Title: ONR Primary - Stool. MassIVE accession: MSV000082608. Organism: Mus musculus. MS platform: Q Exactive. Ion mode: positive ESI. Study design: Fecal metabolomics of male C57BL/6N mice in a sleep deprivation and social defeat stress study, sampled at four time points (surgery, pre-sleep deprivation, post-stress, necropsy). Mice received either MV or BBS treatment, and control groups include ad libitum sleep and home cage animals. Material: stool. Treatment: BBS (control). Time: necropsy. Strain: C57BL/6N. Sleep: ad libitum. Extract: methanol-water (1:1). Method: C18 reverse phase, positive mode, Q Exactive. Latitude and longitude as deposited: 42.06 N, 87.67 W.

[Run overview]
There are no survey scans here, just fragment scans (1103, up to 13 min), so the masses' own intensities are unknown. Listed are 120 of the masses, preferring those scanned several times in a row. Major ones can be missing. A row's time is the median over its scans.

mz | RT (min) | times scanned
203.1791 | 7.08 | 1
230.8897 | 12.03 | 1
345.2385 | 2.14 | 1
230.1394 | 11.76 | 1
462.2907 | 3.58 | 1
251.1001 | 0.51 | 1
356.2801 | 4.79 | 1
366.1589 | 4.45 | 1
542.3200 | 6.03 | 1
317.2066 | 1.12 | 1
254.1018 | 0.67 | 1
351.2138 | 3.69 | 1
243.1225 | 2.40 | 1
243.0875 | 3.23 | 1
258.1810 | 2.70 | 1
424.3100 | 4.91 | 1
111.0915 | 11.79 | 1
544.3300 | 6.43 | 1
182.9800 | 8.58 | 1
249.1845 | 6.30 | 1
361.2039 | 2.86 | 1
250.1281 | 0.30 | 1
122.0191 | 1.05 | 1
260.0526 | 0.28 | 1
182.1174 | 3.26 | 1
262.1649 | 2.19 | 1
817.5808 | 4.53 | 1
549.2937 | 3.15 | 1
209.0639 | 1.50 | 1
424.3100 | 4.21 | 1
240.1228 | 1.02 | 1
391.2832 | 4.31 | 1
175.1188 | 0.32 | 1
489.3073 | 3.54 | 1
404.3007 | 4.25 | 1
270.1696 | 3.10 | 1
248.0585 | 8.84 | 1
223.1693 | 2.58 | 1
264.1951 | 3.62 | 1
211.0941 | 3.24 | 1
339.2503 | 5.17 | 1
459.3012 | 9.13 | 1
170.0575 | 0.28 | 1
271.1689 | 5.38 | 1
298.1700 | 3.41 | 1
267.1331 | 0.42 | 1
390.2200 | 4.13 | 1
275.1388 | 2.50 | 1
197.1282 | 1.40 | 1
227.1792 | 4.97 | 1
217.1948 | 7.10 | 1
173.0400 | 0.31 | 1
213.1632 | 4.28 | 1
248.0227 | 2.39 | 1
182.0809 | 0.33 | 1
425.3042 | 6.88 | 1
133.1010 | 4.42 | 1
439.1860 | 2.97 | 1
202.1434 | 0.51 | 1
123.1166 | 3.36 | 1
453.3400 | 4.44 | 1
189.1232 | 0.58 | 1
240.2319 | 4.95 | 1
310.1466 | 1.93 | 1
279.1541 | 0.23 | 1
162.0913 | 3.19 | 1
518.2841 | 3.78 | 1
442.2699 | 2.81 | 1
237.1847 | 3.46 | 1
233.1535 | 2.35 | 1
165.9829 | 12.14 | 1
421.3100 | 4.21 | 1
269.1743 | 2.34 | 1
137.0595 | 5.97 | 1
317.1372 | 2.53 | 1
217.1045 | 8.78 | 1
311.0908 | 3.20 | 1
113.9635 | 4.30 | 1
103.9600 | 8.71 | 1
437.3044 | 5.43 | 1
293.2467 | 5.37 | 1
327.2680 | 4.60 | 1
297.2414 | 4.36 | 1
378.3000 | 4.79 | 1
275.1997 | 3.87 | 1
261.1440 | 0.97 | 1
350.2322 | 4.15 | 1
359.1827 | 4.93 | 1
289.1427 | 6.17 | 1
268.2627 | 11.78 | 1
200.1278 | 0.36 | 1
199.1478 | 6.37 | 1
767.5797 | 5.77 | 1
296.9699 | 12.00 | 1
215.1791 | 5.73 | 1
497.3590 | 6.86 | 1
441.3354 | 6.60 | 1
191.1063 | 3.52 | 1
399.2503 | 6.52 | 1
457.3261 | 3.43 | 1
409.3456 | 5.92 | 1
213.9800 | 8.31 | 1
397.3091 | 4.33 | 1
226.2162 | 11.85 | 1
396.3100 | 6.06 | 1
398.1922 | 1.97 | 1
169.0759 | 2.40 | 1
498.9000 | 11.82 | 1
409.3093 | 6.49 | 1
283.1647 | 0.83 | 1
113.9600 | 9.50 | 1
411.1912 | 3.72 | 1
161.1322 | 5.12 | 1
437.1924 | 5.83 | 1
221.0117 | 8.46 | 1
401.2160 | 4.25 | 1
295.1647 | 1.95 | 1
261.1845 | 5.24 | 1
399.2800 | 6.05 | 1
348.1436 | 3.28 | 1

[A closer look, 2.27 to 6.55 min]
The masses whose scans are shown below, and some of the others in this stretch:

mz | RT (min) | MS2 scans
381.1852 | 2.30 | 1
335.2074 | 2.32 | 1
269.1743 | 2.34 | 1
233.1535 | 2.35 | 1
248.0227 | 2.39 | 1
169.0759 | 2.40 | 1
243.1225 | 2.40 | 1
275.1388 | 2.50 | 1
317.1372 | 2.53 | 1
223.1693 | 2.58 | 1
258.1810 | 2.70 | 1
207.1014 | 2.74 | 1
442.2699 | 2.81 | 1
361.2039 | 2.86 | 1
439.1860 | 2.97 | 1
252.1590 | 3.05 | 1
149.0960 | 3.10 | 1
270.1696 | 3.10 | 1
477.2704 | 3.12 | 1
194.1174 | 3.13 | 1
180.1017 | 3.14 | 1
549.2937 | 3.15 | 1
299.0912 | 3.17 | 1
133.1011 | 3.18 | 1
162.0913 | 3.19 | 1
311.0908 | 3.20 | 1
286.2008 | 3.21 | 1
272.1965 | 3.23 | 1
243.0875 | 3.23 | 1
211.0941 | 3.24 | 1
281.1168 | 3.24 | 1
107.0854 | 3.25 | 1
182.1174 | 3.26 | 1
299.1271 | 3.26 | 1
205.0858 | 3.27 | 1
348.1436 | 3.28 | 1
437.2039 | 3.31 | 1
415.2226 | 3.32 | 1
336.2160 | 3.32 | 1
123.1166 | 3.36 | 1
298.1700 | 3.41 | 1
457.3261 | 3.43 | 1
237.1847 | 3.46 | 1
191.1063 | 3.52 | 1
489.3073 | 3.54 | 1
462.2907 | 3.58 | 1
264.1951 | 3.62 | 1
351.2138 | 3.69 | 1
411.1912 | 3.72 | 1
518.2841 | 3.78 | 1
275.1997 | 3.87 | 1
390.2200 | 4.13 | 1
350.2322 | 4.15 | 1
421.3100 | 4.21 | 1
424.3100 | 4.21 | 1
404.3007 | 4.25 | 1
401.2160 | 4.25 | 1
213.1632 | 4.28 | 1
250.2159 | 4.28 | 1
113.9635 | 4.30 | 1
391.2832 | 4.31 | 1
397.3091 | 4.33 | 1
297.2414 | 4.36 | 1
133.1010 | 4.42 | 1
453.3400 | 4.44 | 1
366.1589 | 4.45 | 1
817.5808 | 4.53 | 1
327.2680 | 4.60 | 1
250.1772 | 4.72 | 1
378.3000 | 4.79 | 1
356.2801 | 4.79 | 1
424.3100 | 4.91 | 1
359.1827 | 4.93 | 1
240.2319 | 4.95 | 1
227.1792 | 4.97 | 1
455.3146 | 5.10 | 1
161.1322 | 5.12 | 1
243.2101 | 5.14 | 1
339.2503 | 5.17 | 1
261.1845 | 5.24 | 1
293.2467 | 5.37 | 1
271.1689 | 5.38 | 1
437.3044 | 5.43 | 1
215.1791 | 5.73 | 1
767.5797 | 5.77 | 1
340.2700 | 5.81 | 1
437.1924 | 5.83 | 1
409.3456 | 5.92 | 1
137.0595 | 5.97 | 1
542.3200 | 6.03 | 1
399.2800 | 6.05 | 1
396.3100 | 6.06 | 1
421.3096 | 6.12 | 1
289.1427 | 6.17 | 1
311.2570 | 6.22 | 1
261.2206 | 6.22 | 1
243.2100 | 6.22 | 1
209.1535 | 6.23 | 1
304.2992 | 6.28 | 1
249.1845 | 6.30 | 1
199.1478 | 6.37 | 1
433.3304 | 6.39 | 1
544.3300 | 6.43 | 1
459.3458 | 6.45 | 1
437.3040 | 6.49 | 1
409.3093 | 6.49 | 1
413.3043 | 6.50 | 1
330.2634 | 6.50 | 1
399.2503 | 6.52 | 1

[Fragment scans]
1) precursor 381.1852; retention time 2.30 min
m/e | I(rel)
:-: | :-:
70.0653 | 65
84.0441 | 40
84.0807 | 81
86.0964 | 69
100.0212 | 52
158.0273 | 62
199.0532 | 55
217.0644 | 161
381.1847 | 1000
Formula only (level 4): C17H25FN6OS, [M+H]+.
Peak formulas, by exact mass: 70.0653 C4H8N+; 84.0441 C4H6NO+; 84.0807 C5H10N+; 86.0964 C5H12N+; 100.0212 C4H6NS+; 217.0644 C11H8FN3O+•; 381.1847 precursor

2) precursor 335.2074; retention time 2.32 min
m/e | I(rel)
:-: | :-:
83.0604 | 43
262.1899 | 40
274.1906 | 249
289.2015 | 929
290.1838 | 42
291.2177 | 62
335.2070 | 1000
Formula only (level 4): C17H26N4O3, [M+H]+.
Peak formulas, by exact mass: 83.0604 C4H7N2+; 262.1899 C15H24N3O+; 274.1906 C16H24N3O+; 289.2015 C16H25N4O+; 291.2177 C16H27N4O+; 335.2070 precursor

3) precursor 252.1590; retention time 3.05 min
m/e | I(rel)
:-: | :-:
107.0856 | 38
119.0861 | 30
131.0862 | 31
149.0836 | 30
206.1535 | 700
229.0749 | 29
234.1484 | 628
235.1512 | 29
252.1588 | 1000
Composition C14H22NO3+; not identified further.
Peak formulas, by exact mass: 107.0856 C8H11+; 119.0861 C9H11+; 131.0862 C10H11+; 206.1535 C13H20NO+; 234.1484 C14H20NO2+; 252.1588 precursor

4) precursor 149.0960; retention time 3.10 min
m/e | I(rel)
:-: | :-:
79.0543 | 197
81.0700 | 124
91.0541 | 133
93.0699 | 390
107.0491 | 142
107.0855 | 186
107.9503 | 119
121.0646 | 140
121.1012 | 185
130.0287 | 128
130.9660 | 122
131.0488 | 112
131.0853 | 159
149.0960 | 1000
Composition C10H13O+; not identified further.
Peak formulas, by exact mass: 79.0543 C6H7+; 81.0700 C6H9+; 91.0541 C7H7+; 93.0699 C7H9+; 107.0491 C7H7O+; 107.0855 C8H11+; 121.0646 C8H9O+; 121.1012 C9H13+; 131.0853 C10H11+; 149.0960 precursor

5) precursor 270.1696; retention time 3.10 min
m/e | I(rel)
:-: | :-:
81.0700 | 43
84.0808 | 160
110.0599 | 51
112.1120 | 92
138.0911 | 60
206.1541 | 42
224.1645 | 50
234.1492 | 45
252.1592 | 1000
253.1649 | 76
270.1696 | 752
Composition C14H24NO4+; not identified further.
Candidates for C14H23NO4 [M+H]+, with the chance of each: O=C(O)CCCCCCCC(=O)C=CC=NCCO 14%; CCCCCCCC(O)=C1C(=O)C(CCO)N=C1O (in silico) 3%; none of these 83%
Peak formulas, by exact mass: 81.0700 C6H9+; 84.0808 C5H10N+; 110.0599 C6H8NO+; 112.1120 C7H14N+; 138.0911 C8H12NO+; 206.1541 C13H20NO+; 224.1645 C13H22NO2+; 234.1492 C14H20NO2+; 252.1592 C14H22NO3+; 270.1696 precursor

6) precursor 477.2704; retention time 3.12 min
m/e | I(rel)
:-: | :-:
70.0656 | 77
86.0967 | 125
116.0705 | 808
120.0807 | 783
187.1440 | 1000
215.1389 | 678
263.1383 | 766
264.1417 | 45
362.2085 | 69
Ion C24H37N4O6+, likely [M+H]+ of C24H36N4O6; structure open.
Candidates for C24H36N4O6 [M+H]+, with the chance of each: CCC(C)C(NC(=O)C(N)C(C)O)C(=O)NC(Cc1ccccc1)C(=O)N1CCCC1C(=O)O (in silico) 19%; CC(C)CC(NC(=O)C(N)C(C)O)C(=O)NC(Cc1ccccc1)C(=O)N1CCCC1C(=O)O (in silico) 3%; none of these 78%
Peak formulas, by exact mass: 70.0656 C4H8N+; 86.0967 C5H12N+; 116.0705 C5H10NO2+; 120.0807 C8H10N+; 187.1440 C9H19N2O2+; 215.1389 C10H19N2O3+; 263.1383 C14H19N2O3+

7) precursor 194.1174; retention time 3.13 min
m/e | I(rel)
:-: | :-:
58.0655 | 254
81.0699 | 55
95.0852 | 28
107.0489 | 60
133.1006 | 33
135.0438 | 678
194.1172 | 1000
Composition C11H16NO2+; not identified further.
Peak formulas, by exact mass: 58.0655 C3H8N+; 81.0699 C6H9+; 95.0852 C7H11+; 107.0489 C7H7O+; 133.1006 C10H13+; 135.0438 C8H7O2+; 194.1172 precursor

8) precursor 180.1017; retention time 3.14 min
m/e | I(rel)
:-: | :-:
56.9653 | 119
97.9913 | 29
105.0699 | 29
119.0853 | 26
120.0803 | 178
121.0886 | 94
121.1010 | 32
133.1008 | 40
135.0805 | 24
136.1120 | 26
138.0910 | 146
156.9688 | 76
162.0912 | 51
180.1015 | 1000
Composition C10H14NO2+; not identified further.
Peak formulas, by exact mass: 105.0699 C8H9+; 119.0853 C9H11+; 120.0803 C8H10N+; 121.0886 C8H11N+•; 121.1010 C9H13+; 135.0805 C9H11O+; 136.1120 C9H14N+; 138.0910 C8H12NO+; 162.0912 C10H12NO+; 180.1015 precursor

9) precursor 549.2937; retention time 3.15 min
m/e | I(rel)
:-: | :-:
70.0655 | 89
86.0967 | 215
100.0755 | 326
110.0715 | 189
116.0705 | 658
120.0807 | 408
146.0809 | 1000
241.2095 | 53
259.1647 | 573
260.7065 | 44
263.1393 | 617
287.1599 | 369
Composition C27H41N4O8+; not identified further.
Peak formulas, by exact mass: 70.0655 C4H8N+; 86.0967 C5H12N+; 100.0755 C5H10NO+; 110.0715 C5H8N3+; 116.0705 C5H10NO2+; 120.0807 C8H10N+; 146.0809 C6H12NO3+; 259.1647 C12H23N2O4+; 263.1393 C14H19N2O3+; 287.1599 C13H23N2O5+

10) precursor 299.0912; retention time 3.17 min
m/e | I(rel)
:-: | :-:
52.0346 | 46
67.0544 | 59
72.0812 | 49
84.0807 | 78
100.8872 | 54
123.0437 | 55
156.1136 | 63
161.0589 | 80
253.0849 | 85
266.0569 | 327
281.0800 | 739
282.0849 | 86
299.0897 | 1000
Precursor loses H2O to 281.0800, CH2O2 to 253.0849. Small ions: 84.0807 C5H10N+, 72.0812 C4H10N+, 67.0544 C5H7+.

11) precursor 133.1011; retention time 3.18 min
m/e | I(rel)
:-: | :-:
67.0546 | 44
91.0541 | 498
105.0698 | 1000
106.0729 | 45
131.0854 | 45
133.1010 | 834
Composition C10H13+; not identified further.
Peak formulas, by exact mass: 67.0546 C5H7+; 91.0541 C7H7+; 105.0698 C8H9+; 133.1010 precursor

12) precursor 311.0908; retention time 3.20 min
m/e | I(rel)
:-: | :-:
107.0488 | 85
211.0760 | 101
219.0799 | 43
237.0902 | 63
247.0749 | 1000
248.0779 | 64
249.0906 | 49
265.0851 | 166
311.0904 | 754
Ion C18H15O5+, likely [M+H]+ of C18H14O5; structure open.
Peak formulas, by exact mass: 107.0488 C7H7O+; 211.0760 C14H11O2+; 219.0799 C16H11O+; 237.0902 C16H13O2+; 247.0749 C17H11O2+; 249.0906 C17H13O2+; 265.0851 C17H13O3+; 311.0904 precursor

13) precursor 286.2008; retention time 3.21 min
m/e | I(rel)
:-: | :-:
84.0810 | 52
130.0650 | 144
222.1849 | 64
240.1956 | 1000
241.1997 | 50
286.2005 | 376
Composition C15H28NO4+; not identified further. Class: Carboxylic acids and derivatives.
Peak formulas, by exact mass: 84.0810 C5H10N+; 130.0650 C9H8N+; 222.1849 C14H24NO+; 240.1956 C14H26NO2+; 286.2005 precursor

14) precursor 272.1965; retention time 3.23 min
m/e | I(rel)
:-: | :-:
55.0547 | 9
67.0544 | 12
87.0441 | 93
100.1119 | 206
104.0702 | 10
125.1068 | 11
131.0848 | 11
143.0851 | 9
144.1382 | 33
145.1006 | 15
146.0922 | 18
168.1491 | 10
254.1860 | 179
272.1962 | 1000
Ion formula probably C13H26N3O3+.
Peak formulas, by exact mass: 55.0547 C4H7+; 67.0544 C5H7+; 87.0441 C4H7O2+; 100.1119 C6H14N+; 104.0702 C4H10NO2+; 125.1068 C7H13N2+; 131.0848 C10H11+; 143.0851 C11H11+; 144.1382 C8H18NO+; 145.1006 C11H13+; 146.0922 C5H12N3O2+; 168.1491 C9H18N3+; 254.1860 C13H24N3O2+; 272.1962 precursor

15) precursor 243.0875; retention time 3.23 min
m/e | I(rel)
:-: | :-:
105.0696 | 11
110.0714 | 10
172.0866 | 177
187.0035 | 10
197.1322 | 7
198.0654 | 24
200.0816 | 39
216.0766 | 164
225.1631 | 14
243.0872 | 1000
Best structure, with high confidence: lumichrome, Cc1cc2nc3[nH]c(=O)[nH]c(=O)c3nc2cc1C (C12H10N4O2, [M+H]+). Class: Pteridines and derivatives.
Candidates for C12H10N4O2 [M+H]+, with the chance of each: lumichrome, Cc1cc2nc3[nH]c(=O)[nH]c(=O)c3nc2cc1C 93%; none of these 7%
Peak formulas, by exact mass: 105.0696 C8H9+; 172.0866 C10H10N3+; 198.0654 C11H8N3O+; 200.0816 C11H10N3O+; 216.0766 C11H10N3O2+; 243.0872 precursor

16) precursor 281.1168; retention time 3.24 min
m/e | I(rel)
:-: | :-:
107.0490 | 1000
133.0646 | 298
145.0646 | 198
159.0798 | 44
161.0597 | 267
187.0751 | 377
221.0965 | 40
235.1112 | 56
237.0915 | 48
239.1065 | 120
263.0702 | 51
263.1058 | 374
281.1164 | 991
Composition C18H17O3+; not identified further.
Peak formulas, by exact mass: 107.0490 C7H7O+; 133.0646 C9H9O+; 145.0646 C10H9O+; 159.0798 C11H11O+; 161.0597 C10H9O2+; 187.0751 C12H11O2+; 221.0965 C16H13O+; 235.1112 C17H15O+; 237.0915 C16H13O2+; 239.1065 C16H15O2+; 263.1058 C18H15O2+; 281.1164 precursor

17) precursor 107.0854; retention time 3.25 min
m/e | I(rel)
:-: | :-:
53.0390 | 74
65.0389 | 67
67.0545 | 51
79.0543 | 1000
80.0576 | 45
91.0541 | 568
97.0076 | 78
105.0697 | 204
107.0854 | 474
Composition C8H11+; not identified further.
Peak formulas, by exact mass: 53.0390 C4H5+; 65.0389 C5H5+; 67.0545 C5H7+; 79.0543 C6H7+; 91.0541 C7H7+; 107.0854 precursor

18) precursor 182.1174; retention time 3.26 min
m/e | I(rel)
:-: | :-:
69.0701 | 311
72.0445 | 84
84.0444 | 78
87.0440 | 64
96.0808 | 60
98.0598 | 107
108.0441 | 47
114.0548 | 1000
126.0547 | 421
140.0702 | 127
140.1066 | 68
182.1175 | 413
Composition C10H16NO2+; not identified further.
Peak formulas, by exact mass: 69.0701 C5H9+; 72.0445 C3H6NO+; 84.0444 C4H6NO+; 87.0440 C4H7O2+; 96.0808 C6H10N+; 98.0598 C5H8NO+; 108.0441 C6H6NO+; 114.0548 C5H8NO2+; 126.0547 C6H8NO2+; 140.0702 C7H10NO2+; 140.1066 C8H14NO+; 182.1175 precursor

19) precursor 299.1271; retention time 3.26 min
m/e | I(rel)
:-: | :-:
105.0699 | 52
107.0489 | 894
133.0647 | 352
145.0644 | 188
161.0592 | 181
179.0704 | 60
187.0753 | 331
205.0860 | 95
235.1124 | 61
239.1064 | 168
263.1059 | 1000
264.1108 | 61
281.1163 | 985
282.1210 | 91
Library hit: Enterolactone; C18H18O4; [M+H]+; O=C1OCC(Cc2cccc(O)c2)C1Cc1cccc(O)c1. (Furanoid lignans).
Peak formulas, by exact mass: 107.0489 C7H7O+; 133.0647 C9H9O+; 145.0644 C10H9O+; 161.0592 C10H9O2+; 179.0704 C10H11O3+; 187.0753 C12H11O2+; 205.0860 C12H13O3+; 235.1124 C17H15O+; 239.1064 C16H15O2+; 263.1059 C18H15O2+; 281.1163 C18H17O3+

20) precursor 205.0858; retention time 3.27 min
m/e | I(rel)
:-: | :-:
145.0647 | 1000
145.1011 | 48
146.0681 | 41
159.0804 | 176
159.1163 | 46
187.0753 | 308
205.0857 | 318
Composition C12H13O3+; not identified further.
Peak formulas, by exact mass: 145.0647 C10H9O+; 159.0804 C11H11O+; 187.0753 C12H11O2+; 205.0857 precursor

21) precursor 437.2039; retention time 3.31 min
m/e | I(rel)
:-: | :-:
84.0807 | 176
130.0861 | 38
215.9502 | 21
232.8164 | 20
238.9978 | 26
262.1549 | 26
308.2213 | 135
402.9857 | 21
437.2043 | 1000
Ion C23H30N2NaO5+, likely [M+Na]+ of C23H30N2O5; structure open. Class: Phenols. This ion alone may not settle the call.
Peak formulas, by exact mass: 84.0807 C5H10N+; 130.0861 C6H12NO2+; 262.1549 C16H22O3+•; 437.2043 precursor

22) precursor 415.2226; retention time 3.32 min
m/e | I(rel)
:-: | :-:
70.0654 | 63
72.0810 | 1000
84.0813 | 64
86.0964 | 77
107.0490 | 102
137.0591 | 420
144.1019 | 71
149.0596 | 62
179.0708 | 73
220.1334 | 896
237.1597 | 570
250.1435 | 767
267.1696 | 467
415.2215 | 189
Appears at about the same time as scan 21, and the two masses fit one molecule, C23H30N2O5, as [M+Na]+ there and [M+H]+ here. The ion is then C23H31N2O5+.
Candidates for C23H30N2O5 [M+H]+, with the chance of each: COc1cc(CCC(=O)NCCCCNC(=O)CCc2ccc(O)cc2)ccc1O (in silico) 21%; none of these 79%
Peak formulas, by exact mass: 70.0654 C4H8N+; 72.0810 C4H10N+; 84.0813 C5H10N+; 86.0964 C5H12N+; 107.0490 C7H7O+; 137.0591 C8H9O2+; 144.1019 C7H14NO2+; 149.0596 C9H9O2+; 179.0708 C10H11O3+; 220.1334 C13H18NO2+; 237.1597 C13H21N2O2+; 250.1435 C14H20NO3+; 267.1696 C14H23N2O3+; 415.2215 precursor

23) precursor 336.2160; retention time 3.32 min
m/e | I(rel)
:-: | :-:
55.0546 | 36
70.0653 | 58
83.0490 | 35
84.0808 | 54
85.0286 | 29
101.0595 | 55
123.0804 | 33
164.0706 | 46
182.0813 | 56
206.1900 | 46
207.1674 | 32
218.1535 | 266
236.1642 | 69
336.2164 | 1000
Composition C19H30NO4+; not identified further.
Peak formulas, by exact mass: 55.0546 C4H7+; 70.0653 C4H8N+; 83.0490 C5H7O+; 84.0808 C5H10N+; 85.0286 C4H5O2+; 101.0595 C5H9O2+; 123.0804 C8H11O+; 164.0706 C9H10NO2+; 182.0813 C9H12NO3+; 206.1900 C14H24N+; 218.1535 C14H20NO+; 236.1642 C14H22NO2+; 336.2164 precursor

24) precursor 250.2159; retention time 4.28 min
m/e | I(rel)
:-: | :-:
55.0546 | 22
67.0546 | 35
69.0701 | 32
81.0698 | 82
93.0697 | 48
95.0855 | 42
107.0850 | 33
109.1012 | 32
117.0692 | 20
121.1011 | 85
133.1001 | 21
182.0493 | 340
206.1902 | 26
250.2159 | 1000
Composition C16H28NO+; not identified further. This scan alone may not settle the call.

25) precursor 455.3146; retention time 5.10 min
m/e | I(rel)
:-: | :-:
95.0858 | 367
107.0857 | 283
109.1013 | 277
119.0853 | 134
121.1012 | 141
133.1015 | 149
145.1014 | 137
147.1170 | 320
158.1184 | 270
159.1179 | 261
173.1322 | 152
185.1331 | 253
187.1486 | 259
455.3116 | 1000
Small ions: 173.1322 C13H17+, 147.1170 C11H15+, 145.1014 C11H13+, 133.1015 C10H13+, 121.1012 C9H13+, 119.0853 C9H11+, 109.1013 C8H13+, 107.0857 C8H11+, 95.0858 C7H11+.

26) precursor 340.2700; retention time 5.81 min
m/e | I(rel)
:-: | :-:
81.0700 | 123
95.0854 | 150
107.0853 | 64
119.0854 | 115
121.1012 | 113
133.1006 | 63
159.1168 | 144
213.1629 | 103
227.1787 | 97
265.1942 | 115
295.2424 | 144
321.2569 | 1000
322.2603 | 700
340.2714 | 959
Precursor loses H2O to 322.2603. Small ions: 133.1006 C10H13+, 121.1012 C9H13+, 119.0854 C9H11+, 107.0853 C8H11+, 95.0854 C7H11+, 81.0700 C6H9+.

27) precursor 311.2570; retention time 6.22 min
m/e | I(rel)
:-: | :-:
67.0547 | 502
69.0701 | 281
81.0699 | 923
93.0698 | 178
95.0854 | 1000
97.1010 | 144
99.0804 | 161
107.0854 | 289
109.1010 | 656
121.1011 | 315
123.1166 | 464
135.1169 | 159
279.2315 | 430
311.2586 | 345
Composition C19H35O3+; not identified further. Class: Fatty Acyls.
Peak formulas, by exact mass: 67.0547 C5H7+; 69.0701 C5H9+; 81.0699 C6H9+; 93.0698 C7H9+; 95.0854 C7H11+; 97.1010 C7H13+; 99.0804 C6H11O+; 107.0854 C8H11+; 109.1010 C8H13+; 121.1011 C9H13+; 123.1166 C9H15+; 135.1169 C10H15+; 279.2315 C18H31O2+; 311.2586 precursor

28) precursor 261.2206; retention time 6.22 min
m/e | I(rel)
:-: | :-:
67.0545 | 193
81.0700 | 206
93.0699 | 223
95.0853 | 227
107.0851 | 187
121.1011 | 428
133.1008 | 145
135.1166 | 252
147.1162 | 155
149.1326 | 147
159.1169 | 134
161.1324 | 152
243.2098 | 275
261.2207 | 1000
Tentatively the lipid FA 18:3 (C18H30O2, [M+H-H2O]+).
Peak formulas, by exact mass: 67.0545 C5H7+; 81.0700 C6H9+; 93.0699 C7H9+; 95.0853 C7H11+; 107.0851 C8H11+; 121.1011 C9H13+; 133.1008 C10H13+; 135.1166 C10H15+; 147.1162 C11H15+; 149.1326 C11H17+; 159.1169 C12H15+; 161.1324 C12H17+; 243.2098 C18H27+; 261.2207 precursor

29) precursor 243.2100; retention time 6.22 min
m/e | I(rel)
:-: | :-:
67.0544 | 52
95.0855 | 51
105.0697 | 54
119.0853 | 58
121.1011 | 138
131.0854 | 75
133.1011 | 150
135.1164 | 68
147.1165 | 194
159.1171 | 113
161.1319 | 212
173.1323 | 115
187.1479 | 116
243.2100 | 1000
Elutes with scan 28, and the two masses fit one molecule, C18H30O2, as [M+H-H2O]+ there and [M+H-2H2O]+ here. So this ion is probably C18H27+.
Peak formulas, by exact mass: 67.0544 C5H7+; 95.0855 C7H11+; 105.0697 C8H9+; 119.0853 C9H11+; 121.1011 C9H13+; 131.0854 C10H11+; 133.1011 C10H13+; 135.1164 C10H15+; 147.1165 C11H15+; 159.1171 C12H15+; 161.1319 C12H17+; 173.1323 C13H17+; 187.1479 C14H19+; 243.2100 precursor

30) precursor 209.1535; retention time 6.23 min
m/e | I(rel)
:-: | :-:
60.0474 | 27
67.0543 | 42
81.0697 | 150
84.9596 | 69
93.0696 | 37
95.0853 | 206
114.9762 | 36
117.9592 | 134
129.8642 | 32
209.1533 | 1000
Composition C13H21O2+; not identified further.
Peak formulas, by exact mass: 67.0543 C5H7+; 81.0697 C6H9+; 93.0696 C7H9+; 95.0853 C7H11+; 209.1533 precursor

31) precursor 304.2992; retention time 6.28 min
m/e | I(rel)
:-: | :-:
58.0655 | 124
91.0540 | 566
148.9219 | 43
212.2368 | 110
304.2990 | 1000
[M]+ of C21H38N: Benzododecinium, CCCCCCCCCCCC[N+](C)(C)Cc1ccccc1, or an isomer much like it. Class: Benzene and substituted derivatives.
Peak formulas, by exact mass: 58.0655 C3H8N+; 91.0540 C7H7+; 212.2368 C14H30N+; 304.2990 precursor

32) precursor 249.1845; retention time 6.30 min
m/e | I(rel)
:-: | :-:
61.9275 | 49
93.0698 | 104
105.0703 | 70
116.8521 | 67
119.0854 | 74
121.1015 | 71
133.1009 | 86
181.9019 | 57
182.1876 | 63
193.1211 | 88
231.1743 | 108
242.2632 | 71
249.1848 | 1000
Composition C16H25O2+; not identified further.
Candidates for C16H24O2 [M+H]+, with the chance of each: CC(C)=C1CC2OC2(C)CCC2CC2(C)CC1=O 10%; none of these 90%
Peak formulas, by exact mass: 93.0698 C7H9+; 105.0703 C8H9+; 119.0854 C9H11+; 121.1015 C9H13+; 133.1009 C10H13+; 193.1211 C12H17O2+; 231.1743 C16H23O+; 249.1848 precursor

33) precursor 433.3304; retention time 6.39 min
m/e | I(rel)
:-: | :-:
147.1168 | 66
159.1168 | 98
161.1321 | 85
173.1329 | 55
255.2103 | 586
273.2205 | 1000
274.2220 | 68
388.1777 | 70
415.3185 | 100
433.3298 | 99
Composition C27H45O4+; not identified further.
Peak formulas, by exact mass: 147.1168 C11H15+; 159.1168 C12H15+; 161.1321 C12H17+; 173.1329 C13H17+; 255.2103 C19H27+; 273.2205 C19H29O+; 415.3185 C27H43O3+; 433.3298 precursor

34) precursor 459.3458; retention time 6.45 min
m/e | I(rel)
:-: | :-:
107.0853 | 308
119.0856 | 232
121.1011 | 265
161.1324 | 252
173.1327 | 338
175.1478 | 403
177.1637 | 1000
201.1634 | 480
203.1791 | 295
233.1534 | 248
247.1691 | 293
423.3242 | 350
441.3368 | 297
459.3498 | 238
Ion C29H47O4+, likely [M+H]+ of C29H46O4; structure open. Class: Prenol lipids.
Peak formulas, by exact mass: 107.0853 C8H11+; 119.0856 C9H11+; 121.1011 C9H13+; 161.1324 C12H17+; 173.1327 C13H17+; 175.1478 C13H19+; 177.1637 C13H21+; 201.1634 C15H21+; 203.1791 C15H23+; 233.1534 C15H21O2+; 247.1691 C16H23O2+; 423.3242 C29H43O2+; 441.3368 C29H45O3+; 459.3498 precursor

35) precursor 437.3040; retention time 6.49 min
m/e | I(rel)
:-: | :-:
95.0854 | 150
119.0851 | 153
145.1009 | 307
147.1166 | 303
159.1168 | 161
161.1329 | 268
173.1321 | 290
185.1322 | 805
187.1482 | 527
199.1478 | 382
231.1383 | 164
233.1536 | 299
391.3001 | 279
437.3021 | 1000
Composition C29H41O3+; not identified further.
Peak formulas, by exact mass: 95.0854 C7H11+; 119.0851 C9H11+; 145.1009 C11H13+; 147.1166 C11H15+; 159.1168 C12H15+; 161.1329 C12H17+; 173.1321 C13H17+; 185.1322 C14H17+; 187.1482 C14H19+; 199.1478 C15H19+; 231.1383 C15H19O2+; 233.1536 C15H21O2+; 391.3001 C28H39O+; 437.3021 precursor

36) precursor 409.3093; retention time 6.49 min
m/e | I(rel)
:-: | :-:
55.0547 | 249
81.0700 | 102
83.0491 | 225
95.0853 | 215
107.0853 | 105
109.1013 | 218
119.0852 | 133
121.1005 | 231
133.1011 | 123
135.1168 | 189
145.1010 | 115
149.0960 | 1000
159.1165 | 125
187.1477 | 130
Ion formula probably C28H41O2+.
Peak formulas, by exact mass: 55.0547 C4H7+; 81.0700 C6H9+; 83.0491 C5H7O+; 95.0853 C7H11+; 107.0853 C8H11+; 109.1013 C8H13+; 119.0852 C9H11+; 121.1005 C9H13+; 133.1011 C10H13+; 135.1168 C10H15+; 145.1010 C11H13+; 149.0960 C10H13O+; 159.1165 C12H15+; 187.1477 C14H19+

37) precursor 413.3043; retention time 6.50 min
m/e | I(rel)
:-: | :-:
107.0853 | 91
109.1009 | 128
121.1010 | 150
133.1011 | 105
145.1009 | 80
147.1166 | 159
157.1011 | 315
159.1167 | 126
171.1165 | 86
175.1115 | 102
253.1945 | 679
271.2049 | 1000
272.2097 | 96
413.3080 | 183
Composition C27H41O3+; not identified further. Class: Steroids and steroid derivatives.
Peak formulas, by exact mass: 107.0853 C8H11+; 109.1009 C8H13+; 121.1010 C9H13+; 133.1011 C10H13+; 145.1009 C11H13+; 147.1166 C11H15+; 157.1011 C12H13+; 159.1167 C12H15+; 171.1165 C13H15+; 175.1115 C12H15O+; 253.1945 C19H25+; 271.2049 C19H27O+; 413.3080 precursor

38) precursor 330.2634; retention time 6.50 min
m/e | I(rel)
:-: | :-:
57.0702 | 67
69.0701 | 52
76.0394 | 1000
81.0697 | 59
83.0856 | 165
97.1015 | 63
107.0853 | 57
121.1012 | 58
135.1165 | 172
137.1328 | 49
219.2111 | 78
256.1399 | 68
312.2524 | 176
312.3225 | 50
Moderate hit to 3-hydroxyhexadecanoyl glycine, CCCCCCCCCCCCCC(O)CC(=O)NCC(=O)O; C18H35NO4 as [M+H]+. The formula is firmer than the structure. Chain isomers are possible. Belongs to Organic acids and derivatives / Carboxylic acids and derivatives.
Peak formulas, by exact mass: 57.0702 C4H9+; 69.0701 C5H9+; 76.0394 C2H6NO2+; 81.0697 C6H9+; 83.0856 C6H11+; 97.1015 C7H13+; 107.0853 C8H11+; 121.1012 C9H13+; 135.1165 C10H15+; 137.1328 C10H17+; 219.2111 C16H27+; 312.2524 C18H34NO3+

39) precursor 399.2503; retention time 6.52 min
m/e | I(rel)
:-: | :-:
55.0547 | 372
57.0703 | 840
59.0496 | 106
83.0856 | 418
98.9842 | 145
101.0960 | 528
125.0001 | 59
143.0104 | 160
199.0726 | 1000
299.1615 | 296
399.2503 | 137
Best structure, with high confidence: Tri(butoxyethyl)phosphate, CCCCOCCOP(=O)(OCCOCCCC)OCCOCCCC (C18H39O7P, [M+H]+). Class: Organic phosphoric acids and derivatives.
Candidates for C18H39O7P [M+H]+, with the chance of each: Tri(butoxyethyl)phosphate, CCCCOCCOP(=O)(OCCOCCCC)OCCOCCCC 97%; none of these 3%
Peak formulas, by exact mass: 55.0547 C4H7+; 57.0703 C4H9+; 59.0496 C3H7O+; 83.0856 C6H11+; 98.9842 H4O4P+; 101.0960 C6H13O+; 125.0001 C2H6O4P+; 143.0104 C2H8O5P+; 199.0726 C6H16O5P+; 299.1615 C12H28O6P+; 399.2503 precursor

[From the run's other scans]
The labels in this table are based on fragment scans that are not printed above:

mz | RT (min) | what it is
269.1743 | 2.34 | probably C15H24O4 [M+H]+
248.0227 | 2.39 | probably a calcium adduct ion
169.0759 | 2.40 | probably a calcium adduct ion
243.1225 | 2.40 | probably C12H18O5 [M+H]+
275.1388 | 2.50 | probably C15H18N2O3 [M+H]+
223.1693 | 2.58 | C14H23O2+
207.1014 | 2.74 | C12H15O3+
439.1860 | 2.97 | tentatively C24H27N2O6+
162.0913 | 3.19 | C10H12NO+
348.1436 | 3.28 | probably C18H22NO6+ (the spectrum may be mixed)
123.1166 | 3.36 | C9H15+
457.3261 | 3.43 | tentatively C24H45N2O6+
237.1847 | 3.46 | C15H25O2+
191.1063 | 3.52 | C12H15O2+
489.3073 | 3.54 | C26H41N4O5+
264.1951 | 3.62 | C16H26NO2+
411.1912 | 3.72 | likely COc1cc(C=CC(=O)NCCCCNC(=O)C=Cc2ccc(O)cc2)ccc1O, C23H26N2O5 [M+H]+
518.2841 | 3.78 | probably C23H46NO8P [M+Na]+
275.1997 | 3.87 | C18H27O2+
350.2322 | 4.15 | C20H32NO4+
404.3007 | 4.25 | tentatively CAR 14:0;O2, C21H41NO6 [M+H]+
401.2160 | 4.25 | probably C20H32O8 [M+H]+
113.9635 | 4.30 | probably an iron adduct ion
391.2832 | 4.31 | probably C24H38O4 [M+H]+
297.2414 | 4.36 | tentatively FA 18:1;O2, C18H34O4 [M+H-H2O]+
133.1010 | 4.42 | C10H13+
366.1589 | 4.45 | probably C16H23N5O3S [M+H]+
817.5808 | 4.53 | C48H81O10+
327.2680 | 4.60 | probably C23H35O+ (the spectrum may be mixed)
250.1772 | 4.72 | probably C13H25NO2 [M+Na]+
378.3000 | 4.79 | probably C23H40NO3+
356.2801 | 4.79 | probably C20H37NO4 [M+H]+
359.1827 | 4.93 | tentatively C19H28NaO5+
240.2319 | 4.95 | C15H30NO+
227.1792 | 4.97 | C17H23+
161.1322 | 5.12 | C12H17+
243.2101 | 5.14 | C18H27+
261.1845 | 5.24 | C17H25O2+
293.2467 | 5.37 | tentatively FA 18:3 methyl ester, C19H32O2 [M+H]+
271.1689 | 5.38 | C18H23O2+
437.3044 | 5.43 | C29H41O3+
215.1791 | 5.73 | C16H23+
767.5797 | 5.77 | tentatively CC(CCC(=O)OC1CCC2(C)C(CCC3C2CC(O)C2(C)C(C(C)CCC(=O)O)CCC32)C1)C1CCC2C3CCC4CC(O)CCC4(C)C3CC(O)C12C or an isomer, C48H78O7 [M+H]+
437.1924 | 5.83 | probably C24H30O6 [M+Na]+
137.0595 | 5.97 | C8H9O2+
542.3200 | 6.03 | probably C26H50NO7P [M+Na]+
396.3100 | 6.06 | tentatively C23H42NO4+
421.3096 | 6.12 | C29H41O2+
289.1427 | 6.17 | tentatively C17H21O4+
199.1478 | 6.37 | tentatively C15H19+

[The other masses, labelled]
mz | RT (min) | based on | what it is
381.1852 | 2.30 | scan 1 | probably C17H25FN6OS [M+H]+
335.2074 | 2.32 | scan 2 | probably C17H26N4O3 [M+H]+
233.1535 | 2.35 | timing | probably [M+H-2H2O]+ of the molecule that gives 269.1743 (C15H24O4)
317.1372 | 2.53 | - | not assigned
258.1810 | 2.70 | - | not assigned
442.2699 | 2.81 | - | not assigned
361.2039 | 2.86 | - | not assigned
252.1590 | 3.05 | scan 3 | C14H22NO3+
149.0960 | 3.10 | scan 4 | C10H13O+
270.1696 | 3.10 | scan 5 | C14H24NO4+
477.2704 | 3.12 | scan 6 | probably C24H36N4O6 [M+H]+
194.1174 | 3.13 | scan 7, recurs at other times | C11H16NO2+ (perhaps background, or a peak's tail)
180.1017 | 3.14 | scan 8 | C10H14NO2+
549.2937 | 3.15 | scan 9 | C27H41N4O8+
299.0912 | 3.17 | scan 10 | not assigned
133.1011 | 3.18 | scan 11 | C10H13+
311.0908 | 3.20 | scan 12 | probably C18H14O5 [M+H]+
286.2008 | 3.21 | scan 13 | C15H28NO4+
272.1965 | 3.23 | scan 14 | tentatively C13H26N3O3+
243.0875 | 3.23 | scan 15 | lumichrome, C12H10N4O2 [M+H]+
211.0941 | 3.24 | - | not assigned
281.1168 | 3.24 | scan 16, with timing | probably [M+H-H2O]+ of the molecule that gives 299.1271 (putatively Enterolactone)
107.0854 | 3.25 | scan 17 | C8H11+
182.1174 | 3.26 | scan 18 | C10H16NO2+
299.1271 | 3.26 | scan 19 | putatively Enterolactone, C18H18O4 [M+H]+
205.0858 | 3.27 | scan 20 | C12H13O3+
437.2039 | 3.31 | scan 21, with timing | probably [M+Na]+ of the molecule that gives 415.2226 (C23H30N2O5)
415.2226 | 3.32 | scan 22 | probably C23H30N2O5 [M+H]+
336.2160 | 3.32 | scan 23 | C19H30NO4+
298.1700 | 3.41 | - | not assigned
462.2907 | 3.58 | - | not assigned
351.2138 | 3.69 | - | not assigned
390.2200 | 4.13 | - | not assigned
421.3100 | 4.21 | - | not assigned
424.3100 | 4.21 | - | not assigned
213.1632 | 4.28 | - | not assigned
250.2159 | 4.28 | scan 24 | probably C16H28NO+
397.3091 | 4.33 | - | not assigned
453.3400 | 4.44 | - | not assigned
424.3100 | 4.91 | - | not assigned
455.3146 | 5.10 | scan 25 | not assigned
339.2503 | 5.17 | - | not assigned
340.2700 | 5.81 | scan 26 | not assigned
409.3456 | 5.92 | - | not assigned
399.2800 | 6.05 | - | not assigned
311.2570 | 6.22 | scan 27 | C19H35O3+
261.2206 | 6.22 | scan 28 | tentatively FA 18:3, C18H30O2 [M+H-H2O]+
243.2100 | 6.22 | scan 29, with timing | probably [M+H-2H2O]+ of the molecule that gives 261.2206 (tentatively FA 18:3)
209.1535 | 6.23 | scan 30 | C13H21O2+
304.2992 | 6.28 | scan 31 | Benzododecinium or an isomer, C21H38N [M]+, usually a lab contaminant
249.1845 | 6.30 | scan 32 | C16H25O2+
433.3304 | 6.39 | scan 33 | C27H45O4+
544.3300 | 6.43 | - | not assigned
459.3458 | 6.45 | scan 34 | probably C29H46O4 [M+H]+
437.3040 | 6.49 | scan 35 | C29H41O3+
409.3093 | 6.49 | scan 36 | tentatively C28H41O2+
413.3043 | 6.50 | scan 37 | C27H41O3+
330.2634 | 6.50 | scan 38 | tentatively 3-hydroxyhexadecanoyl glycine or an isomer, C18H35NO4 [M+H]+
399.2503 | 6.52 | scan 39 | Tri(butoxyethyl)phosphate, C18H39O7P [M+H]+, usually a lab contaminant

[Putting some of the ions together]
- At 2.34 min, 2 masses probably come from one molecule, C15H24O4: 269.1743 [M+H]+ and 233.1535 [M+H-2H2O]+.
- At 3.26 min, 2 masses probably come from one molecule, putatively Enterolactone (C18H18O4): 299.1271 [M+H]+ and 281.1168 [M+H-H2O]+.
- At 3.32 min, 2 masses probably come from one molecule, C23H30N2O5: 415.2226 [M+H]+ and 437.2039 [M+Na]+.
- At 6.22 min, 2 masses probably come from one molecule, tentatively FA 18:3 (C18H30O2): 261.2206 [M+H-H2O]+ and 243.2100 [M+H-2H2O]+.